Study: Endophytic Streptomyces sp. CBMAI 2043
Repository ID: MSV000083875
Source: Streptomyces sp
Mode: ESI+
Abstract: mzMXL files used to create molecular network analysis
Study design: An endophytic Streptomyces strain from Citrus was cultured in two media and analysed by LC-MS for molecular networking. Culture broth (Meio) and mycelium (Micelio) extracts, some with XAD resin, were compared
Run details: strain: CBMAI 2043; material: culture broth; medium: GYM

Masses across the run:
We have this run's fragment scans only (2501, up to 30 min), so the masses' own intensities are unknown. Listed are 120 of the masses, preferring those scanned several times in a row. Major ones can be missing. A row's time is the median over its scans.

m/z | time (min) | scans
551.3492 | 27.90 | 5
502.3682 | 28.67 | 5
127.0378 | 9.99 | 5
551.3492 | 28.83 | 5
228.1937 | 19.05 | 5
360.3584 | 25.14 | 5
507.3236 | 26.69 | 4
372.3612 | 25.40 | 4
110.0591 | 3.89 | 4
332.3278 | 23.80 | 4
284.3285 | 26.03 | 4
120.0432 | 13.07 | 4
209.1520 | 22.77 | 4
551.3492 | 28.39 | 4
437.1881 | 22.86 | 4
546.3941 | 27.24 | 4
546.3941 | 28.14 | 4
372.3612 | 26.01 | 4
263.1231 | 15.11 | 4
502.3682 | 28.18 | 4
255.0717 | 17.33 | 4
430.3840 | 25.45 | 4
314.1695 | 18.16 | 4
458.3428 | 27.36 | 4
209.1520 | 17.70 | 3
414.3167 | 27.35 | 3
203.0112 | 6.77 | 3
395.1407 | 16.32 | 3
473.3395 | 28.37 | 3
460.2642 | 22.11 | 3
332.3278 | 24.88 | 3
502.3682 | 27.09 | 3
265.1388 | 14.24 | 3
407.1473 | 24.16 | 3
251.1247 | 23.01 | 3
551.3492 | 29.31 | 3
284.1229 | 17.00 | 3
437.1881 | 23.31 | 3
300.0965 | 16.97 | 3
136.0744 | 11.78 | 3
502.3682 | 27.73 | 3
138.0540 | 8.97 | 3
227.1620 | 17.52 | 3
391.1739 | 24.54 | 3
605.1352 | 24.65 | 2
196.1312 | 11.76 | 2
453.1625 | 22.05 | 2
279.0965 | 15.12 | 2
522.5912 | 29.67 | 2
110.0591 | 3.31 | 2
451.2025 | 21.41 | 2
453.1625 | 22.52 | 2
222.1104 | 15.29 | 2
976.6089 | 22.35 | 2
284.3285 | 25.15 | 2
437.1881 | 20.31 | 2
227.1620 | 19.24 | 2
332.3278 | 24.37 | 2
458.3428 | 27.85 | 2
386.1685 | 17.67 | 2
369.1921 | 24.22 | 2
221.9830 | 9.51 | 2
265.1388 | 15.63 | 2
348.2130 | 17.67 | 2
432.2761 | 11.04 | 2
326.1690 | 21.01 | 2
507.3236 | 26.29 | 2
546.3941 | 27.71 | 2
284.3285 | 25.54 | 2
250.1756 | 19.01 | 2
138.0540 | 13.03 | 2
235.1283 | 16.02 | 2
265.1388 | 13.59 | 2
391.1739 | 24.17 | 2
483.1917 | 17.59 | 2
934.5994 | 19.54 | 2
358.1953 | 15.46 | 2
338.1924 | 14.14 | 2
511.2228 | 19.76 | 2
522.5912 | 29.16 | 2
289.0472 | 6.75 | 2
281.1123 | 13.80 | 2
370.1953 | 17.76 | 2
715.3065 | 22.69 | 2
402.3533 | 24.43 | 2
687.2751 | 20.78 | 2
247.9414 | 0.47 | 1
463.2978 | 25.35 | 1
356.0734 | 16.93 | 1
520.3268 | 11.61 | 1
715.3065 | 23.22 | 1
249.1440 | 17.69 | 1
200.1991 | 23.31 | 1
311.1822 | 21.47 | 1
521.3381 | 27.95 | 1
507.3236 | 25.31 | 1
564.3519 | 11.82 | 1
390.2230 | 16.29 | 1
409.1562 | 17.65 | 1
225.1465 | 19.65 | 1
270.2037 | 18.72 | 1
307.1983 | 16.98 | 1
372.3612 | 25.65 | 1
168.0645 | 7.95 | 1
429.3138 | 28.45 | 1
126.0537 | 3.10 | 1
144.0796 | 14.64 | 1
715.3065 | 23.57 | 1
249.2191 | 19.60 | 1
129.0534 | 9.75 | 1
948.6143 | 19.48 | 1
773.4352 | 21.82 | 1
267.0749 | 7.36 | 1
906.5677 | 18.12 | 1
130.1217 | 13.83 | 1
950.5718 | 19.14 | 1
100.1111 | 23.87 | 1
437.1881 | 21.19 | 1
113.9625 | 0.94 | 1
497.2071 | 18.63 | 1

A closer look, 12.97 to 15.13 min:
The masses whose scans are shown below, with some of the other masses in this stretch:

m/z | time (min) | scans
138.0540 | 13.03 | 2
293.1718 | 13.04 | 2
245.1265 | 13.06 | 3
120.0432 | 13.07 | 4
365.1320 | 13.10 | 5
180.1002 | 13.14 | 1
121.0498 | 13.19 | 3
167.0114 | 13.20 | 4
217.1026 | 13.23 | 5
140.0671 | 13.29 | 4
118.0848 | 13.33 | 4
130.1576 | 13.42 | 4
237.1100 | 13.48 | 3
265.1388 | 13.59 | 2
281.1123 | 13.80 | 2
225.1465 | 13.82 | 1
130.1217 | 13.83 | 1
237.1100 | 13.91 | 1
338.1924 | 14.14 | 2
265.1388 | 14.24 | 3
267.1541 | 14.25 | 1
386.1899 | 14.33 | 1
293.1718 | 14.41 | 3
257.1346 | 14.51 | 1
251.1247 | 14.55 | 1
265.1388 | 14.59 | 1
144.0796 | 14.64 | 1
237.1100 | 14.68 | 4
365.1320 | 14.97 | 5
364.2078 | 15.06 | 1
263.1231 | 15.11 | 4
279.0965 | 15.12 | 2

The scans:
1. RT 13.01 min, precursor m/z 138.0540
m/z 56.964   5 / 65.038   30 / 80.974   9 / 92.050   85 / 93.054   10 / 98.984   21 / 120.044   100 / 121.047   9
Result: 2-Aminobenzoic acid, C7H7NO2, [M+H]+, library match (level 2). SMILES Nc1ccccc1C(=O)O. Class: Benzenoids / Benzene and substituted derivatives.
Assigned peaks: m/z 120.044 C7H6NO+ (loss of H2O); m/z 92.050 C6H6N+ (loss of CH2O2); m/z 65.038 C5H5+ (loss of C2H3NO2)

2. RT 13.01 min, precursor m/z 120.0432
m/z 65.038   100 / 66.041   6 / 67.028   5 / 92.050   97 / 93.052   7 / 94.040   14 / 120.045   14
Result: Comes out with scan 1, and together they fit one molecule, C7H7NO2, as [M+H]+ there and [M+H-H2O]+ here. That would make the ion C7H6NO+.
Assigned peaks: m/z 120.045 C7H6NO+ precursor; m/z 92.050 C6H6N+ (loss of CO); m/z 65.038 C5H5+ (loss of C2HNO)

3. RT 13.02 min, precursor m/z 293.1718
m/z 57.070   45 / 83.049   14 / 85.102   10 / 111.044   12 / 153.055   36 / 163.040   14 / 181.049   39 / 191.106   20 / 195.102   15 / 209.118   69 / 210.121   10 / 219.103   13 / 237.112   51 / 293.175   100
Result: Ion formula C17H25O4+; adduct and structure open. A better scan would help confirm this. (p = 0.93).
Assigned peaks: m/z 293.175 C17H25O4+ precursor; m/z 237.112 C13H17O4+ (loss of C4H8); m/z 209.118 C12H17O3+ (loss of C5H8O); m/z 195.102 C11H15O3+ (loss of C6H10O); m/z 191.106 C12H15O2+; m/z 181.049 C9H9O4+; m/z 163.040 C9H7O3+; m/z 153.055 C8H9O3+; m/z 111.044 C6H7O2+; m/z 83.049 C5H7O+; m/z 57.070 C4H9+

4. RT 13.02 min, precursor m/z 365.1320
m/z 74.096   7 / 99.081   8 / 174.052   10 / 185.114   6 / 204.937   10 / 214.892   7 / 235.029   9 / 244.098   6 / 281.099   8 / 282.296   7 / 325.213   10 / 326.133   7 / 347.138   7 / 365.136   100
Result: Low-mass fragments fit 99.081 C6H11O+, 74.096 C4H12N+.

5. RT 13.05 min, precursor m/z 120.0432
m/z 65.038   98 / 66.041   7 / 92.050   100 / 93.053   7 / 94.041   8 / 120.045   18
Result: Elutes with scan 1, and the two masses fit one molecule, C7H7NO2, as [M+H]+ there and [M+H-H2O]+ here. The ion is then C7H6NO+.
Assigned peaks: m/z 120.045 C7H6NO+ precursor; m/z 92.050 C6H6N+ (loss of CO); m/z 65.038 C5H5+ (loss of C2HNO)

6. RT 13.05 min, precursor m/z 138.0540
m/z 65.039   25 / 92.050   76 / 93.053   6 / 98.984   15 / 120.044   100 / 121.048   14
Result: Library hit: 2-Aminobenzoic acid; C7H7NO2; [M+H]+; Nc1ccccc1C(=O)O. Belongs to Benzene and substituted derivatives.
Assigned peaks: m/z 120.044 C7H6NO+ (loss of H2O); m/z 92.050 C6H6N+ (loss of CH2O2); m/z 65.039 C5H5+ (loss of C2H3NO2)

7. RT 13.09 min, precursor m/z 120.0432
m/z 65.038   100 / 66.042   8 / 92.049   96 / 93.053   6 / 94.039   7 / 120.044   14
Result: Elutes with scan 1, and together they fit one molecule, C7H7NO2, as [M+H]+ there and [M+H-H2O]+ here. That would make the ion C7H6NO+.
Assigned peaks: m/z 120.044 C7H6NO+ precursor; m/z 92.049 C6H6N+ (loss of CO); m/z 65.038 C5H5+ (loss of C2HNO)

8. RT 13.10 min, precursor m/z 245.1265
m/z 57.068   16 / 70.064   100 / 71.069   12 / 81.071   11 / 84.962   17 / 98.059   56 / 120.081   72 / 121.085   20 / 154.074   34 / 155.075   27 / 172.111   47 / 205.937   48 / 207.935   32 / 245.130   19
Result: [M+H]+ of C14H16N2O2; a weak lead is cyclo(L-Phe-D-Pro), O=C1NC(Cc2ccccc2)C(=O)N2CCCC12 or something close to it.

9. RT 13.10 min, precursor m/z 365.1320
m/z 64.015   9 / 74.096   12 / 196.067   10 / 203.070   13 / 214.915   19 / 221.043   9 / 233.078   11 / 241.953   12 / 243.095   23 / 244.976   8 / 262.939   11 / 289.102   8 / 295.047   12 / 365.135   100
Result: Low-mass fragments fit 74.096 C4H12N+.

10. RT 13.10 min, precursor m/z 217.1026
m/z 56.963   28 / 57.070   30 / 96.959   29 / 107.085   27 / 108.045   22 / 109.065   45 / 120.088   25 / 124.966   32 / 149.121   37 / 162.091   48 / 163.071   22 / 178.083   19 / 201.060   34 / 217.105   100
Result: Low-mass fragments fit 57.070 C4H9+.

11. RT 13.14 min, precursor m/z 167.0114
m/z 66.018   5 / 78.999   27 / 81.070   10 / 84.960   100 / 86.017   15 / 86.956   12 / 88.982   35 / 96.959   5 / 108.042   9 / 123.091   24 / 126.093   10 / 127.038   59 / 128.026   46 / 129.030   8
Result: Unknown.

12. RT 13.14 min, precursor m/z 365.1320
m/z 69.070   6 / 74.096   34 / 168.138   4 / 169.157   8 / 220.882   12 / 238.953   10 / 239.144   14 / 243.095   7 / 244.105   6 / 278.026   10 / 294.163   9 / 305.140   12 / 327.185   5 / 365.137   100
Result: Low-mass fragments fit 74.096 C4H12N+, 69.070 C5H9+.

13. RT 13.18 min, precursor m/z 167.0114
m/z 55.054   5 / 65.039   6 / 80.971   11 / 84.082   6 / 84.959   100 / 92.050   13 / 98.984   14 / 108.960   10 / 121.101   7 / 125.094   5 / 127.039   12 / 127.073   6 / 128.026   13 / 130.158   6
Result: Low-mass fragments fit 55.054 C4H7+.

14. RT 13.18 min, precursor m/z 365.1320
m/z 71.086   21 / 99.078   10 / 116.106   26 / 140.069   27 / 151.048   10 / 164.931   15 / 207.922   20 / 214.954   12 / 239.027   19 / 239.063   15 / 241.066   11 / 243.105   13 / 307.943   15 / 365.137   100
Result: Low-mass fragments fit 71.086 C5H11+.

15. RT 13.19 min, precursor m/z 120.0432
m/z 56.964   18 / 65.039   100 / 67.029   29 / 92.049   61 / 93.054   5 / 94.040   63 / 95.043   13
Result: Elutes with scan 1, and the two masses fit one molecule, C7H7NO2, as [M+H]+ there and [M+H-H2O]+ here. Tentatively 2-Aminobenzoic acid, Nc1ccccc1C(=O)O (C7H7NO2, [M+H-H2O]+). This ion alone may not settle the call. (p = 0.59).
Assigned peaks: m/z 94.040 C6H6O+•; m/z 92.049 C6H6N+ (loss of CO); m/z 65.039 C5H5+ (loss of C2HNO)

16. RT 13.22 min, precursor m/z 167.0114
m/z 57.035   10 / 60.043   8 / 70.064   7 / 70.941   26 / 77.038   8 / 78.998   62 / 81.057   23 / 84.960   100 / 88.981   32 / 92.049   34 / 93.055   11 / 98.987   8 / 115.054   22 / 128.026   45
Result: Low-mass fragments fit 92.049 C6H6N+.

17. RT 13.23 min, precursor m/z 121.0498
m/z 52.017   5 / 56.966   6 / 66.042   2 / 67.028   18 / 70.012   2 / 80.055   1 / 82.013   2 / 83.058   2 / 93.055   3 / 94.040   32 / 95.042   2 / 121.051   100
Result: Tentatively Purine, c1ncc2nc[nH]c2n1 (C5H4N4, [M+H]+). A better scan would help confirm this. (p = 0.67).
Possible structures for C5H4N4 [M+H]+ (probability): Purine, c1ncc2nc[nH]c2n1, p=67%; 2-(1H-azirin-2-yl)-1,3,5-triazine, C1=C(c2ncncn2)N1, p=5%; 1H-pyrrolo[2,3-d]imidazol-5-imine, N=C1C=c2[nH]cnc2=N1, p=5%; 2,4,7,8-tetrazabicyclo[4.2.1]nona-1(8),2,4,6(9)-tetraene, C1=NC=Nc2cc1[nH]n2, p=3%; something else, p=20%
Assigned peaks: m/z 121.051 C5H5N4+ precursor; m/z 94.040 C4H4N3+ (loss of HCN); m/z 67.028 C3H3N2+ (loss of C2H2N2)

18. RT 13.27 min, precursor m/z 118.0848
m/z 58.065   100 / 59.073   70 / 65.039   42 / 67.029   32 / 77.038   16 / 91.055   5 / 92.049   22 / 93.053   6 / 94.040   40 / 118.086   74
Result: Ion formula C5H12NO2+; adduct and structure open. (p = 0.96). Likely class: Carboxylic acids and derivatives.
Assigned peaks: m/z 118.086 C5H12NO2+ precursor; m/z 65.039 C5H5+ (loss of 2 H2O + NH3); m/z 58.065 C3H8N+ (loss of C2H4O2)

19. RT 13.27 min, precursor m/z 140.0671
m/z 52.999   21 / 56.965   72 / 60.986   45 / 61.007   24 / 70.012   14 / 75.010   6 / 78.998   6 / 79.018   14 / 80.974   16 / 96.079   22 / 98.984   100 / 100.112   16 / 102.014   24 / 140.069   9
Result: Best ion formula, uncertain: C5H11NNaO2+. The call may need more than this one scan. Much of the strong signal is not assigned to this ion.

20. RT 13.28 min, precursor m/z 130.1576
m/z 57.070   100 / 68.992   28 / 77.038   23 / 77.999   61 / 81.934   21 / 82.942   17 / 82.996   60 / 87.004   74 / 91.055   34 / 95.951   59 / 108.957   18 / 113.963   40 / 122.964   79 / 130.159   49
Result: Best ion formula, uncertain: C8H20N+. Much of the strong signal is not assigned to this ion.

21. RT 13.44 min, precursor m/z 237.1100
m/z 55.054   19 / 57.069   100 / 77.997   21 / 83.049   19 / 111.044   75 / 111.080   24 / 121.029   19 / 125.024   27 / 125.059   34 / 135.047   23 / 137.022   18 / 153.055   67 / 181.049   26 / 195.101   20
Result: Ion formula C13H17O4+; adduct and structure open. (p = 0.99).
Assigned peaks: m/z 195.101 C11H15O3+ (loss of C2H2O); m/z 181.049 C9H9O4+ (loss of C4H8); m/z 153.055 C8H9O3+ (loss of C5H8O); m/z 125.059 C7H9O2+; m/z 125.024 C6H5O3+; m/z 121.029 C7H5O2+; m/z 111.080 C7H11O+; m/z 111.044 C6H7O2+; m/z 83.049 C5H7O+; m/z 57.069 C4H9+; m/z 55.054 C4H7+

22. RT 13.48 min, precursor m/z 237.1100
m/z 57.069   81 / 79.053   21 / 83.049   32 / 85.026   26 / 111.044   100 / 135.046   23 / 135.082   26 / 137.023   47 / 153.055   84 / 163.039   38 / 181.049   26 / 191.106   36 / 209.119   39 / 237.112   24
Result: Ion formula C13H17O4+; adduct and structure open. (p = 0.97).
Assigned peaks: m/z 237.112 C13H17O4+ precursor; m/z 191.106 C12H15O2+ (loss of CH2O2); m/z 181.049 C9H9O4+ (loss of C4H8); m/z 163.039 C9H7O3+ (loss of C4H10O); m/z 153.055 C8H9O3+ (loss of C5H8O); m/z 137.023 C7H5O3+; m/z 111.044 C6H7O2+; m/z 83.049 C5H7O+; m/z 79.053 C6H7+; m/z 57.069 C4H9+

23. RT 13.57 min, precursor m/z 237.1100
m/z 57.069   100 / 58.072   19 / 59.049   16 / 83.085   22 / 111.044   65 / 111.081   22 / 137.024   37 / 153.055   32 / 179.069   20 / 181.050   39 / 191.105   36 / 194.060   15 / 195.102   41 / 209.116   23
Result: Ion formula C13H17O4+; adduct and structure open. (p = 0.97).
Possible structures for C13H16O4 [M+H]+ (probability): COc1cc2c(cc1OC)C(=O)CC(C)(C)O2, p=14%; something else, p=86%
Assigned peaks: m/z 209.116 C12H17O3+ (loss of CO); m/z 195.102 C11H15O3+ (loss of C2H2O); m/z 181.050 C9H9O4+ (loss of C4H8); m/z 153.055 C8H9O3+ (loss of C5H8O); m/z 137.024 C7H5O3+; m/z 111.081 C7H11O+; m/z 111.044 C6H7O2+; m/z 83.085 C6H11+; m/z 59.049 C3H7O+; m/z 57.069 C4H9+

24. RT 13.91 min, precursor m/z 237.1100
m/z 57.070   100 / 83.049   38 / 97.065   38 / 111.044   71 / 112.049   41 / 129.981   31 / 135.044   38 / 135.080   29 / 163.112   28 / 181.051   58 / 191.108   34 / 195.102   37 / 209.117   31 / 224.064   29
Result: Ion formula C13H17O4+; adduct and structure open. (p = 0.99).
Possible structures for C13H16O4 [M+H]+ (probability): COc1cc2c(cc1OC)C(=O)CC(C)(C)O2, p=14%; something else, p=86%
Assigned peaks: m/z 209.117 C12H17O3+ (loss of CO); m/z 195.102 C11H15O3+ (loss of C2H2O); m/z 163.112 C11H15O+ (loss of C2H2O3); m/z 135.080 C9H11O+; m/z 135.044 C8H7O2+; m/z 111.044 C6H7O2+; m/z 97.065 C6H9O+; m/z 83.049 C5H7O+; m/z 57.070 C4H9+

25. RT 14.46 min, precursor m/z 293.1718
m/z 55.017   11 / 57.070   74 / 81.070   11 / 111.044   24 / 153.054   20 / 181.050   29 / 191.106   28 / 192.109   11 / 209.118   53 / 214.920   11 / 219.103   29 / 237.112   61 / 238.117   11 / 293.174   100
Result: Best formula C17H24O4 as [M+H]+; not identified further.
Assigned peaks: m/z 293.174 C17H25O4+ precursor; m/z 237.112 C13H17O4+ (loss of C4H8); m/z 209.118 C12H17O3+ (loss of C5H8O); m/z 191.106 C12H15O2+; m/z 181.050 C9H9O4+; m/z 153.054 C8H9O3+; m/z 111.044 C6H7O2+; m/z 81.070 C6H9+; m/z 57.070 C4H9+; m/z 55.017 C3H3O+

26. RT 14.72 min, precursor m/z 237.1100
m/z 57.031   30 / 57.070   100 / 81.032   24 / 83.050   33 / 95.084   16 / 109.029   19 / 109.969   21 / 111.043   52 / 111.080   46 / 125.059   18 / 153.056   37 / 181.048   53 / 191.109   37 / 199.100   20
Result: Ion formula C13H17O4+; adduct and structure open. (p = 0.98).
Possible structures for C13H16O4 [M+H]+ (probability): COc1cc2c(cc1OC)C(=O)CC(C)(C)O2, p=12%; 6-tert-butyl-2,3-dihydro-1,4-benzodioxine-2-carboxylic acid, CC(C)(C)c1ccc2c(c1)OCC(C(=O)O)O2, p=3%; something else, p=85%
Assigned peaks: m/z 125.059 C7H9O2+; m/z 111.080 C7H11O+; m/z 111.043 C6H7O2+; m/z 109.029 C6H5O2+; m/z 57.070 C4H9+

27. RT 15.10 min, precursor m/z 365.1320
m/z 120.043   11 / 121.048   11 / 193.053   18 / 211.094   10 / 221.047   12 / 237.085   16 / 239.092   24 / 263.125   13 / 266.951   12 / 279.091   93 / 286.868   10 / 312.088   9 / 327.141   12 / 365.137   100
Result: No confident match or formula.

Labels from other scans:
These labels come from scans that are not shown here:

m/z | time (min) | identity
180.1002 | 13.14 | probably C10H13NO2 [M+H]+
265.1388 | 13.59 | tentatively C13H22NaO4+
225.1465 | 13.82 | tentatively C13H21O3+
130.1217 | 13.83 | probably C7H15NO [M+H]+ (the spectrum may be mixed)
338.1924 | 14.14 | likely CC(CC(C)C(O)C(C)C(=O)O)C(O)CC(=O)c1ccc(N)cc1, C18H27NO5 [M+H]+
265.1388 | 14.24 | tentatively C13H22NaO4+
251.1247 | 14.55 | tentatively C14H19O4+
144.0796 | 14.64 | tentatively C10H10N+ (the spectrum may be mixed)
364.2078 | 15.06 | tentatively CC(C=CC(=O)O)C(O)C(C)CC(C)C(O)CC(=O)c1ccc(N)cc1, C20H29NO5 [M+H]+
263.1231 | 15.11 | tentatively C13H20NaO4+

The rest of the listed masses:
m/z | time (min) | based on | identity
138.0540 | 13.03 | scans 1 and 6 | putatively 2-Aminobenzoic acid, C7H7NO2 [M+H]+
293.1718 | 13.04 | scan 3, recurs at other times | probably C17H25O4+ (perhaps background, or a peak's tail)
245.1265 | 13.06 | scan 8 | tentatively cyclo(L-Phe-D-Pro) or an isomer, C14H16N2O2 [M+H]+
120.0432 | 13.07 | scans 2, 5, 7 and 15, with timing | probably [M+H-H2O]+ of the molecule that gives 138.0540 (putatively 2-Aminobenzoic acid)
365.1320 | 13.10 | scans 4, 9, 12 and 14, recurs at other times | unknown (perhaps background, or a peak's tail)
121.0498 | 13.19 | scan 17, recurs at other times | tentatively Purine, C5H4N4 [M+H]+ (perhaps background, or a peak's tail)
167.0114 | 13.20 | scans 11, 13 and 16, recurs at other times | unknown (perhaps background, or a peak's tail)
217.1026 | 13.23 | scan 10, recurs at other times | unknown (perhaps background, or a peak's tail)
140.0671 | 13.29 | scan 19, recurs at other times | tentatively C5H11NNaO2+ (the spectrum may be mixed) (perhaps background, or a peak's tail)
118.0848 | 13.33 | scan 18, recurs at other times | C5H12NO2+ (perhaps background, or a peak's tail)
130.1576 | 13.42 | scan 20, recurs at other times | tentatively C8H20N+ (the spectrum may be mixed) (perhaps background, or a peak's tail)
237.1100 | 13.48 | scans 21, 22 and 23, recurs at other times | C13H17O4+ (perhaps background, or a peak's tail)
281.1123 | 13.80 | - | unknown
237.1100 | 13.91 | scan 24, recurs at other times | C13H17O4+ (perhaps background, or a peak's tail)
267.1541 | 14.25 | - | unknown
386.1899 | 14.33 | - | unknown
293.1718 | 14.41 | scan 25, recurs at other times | probably C17H24O4 [M+H]+ (perhaps background, or a peak's tail)
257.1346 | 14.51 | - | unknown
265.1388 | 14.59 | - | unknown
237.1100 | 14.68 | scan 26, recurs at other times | C13H17O4+ (perhaps background, or a peak's tail)
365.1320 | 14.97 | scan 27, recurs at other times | unknown (perhaps background, or a peak's tail)
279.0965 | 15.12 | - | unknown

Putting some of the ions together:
- At 13.03 min, 2 masses probably come from one molecule, putatively 2-Aminobenzoic acid (C7H7NO2): 138.0540 [M+H]+ and 120.0432 [M+H-H2O]+.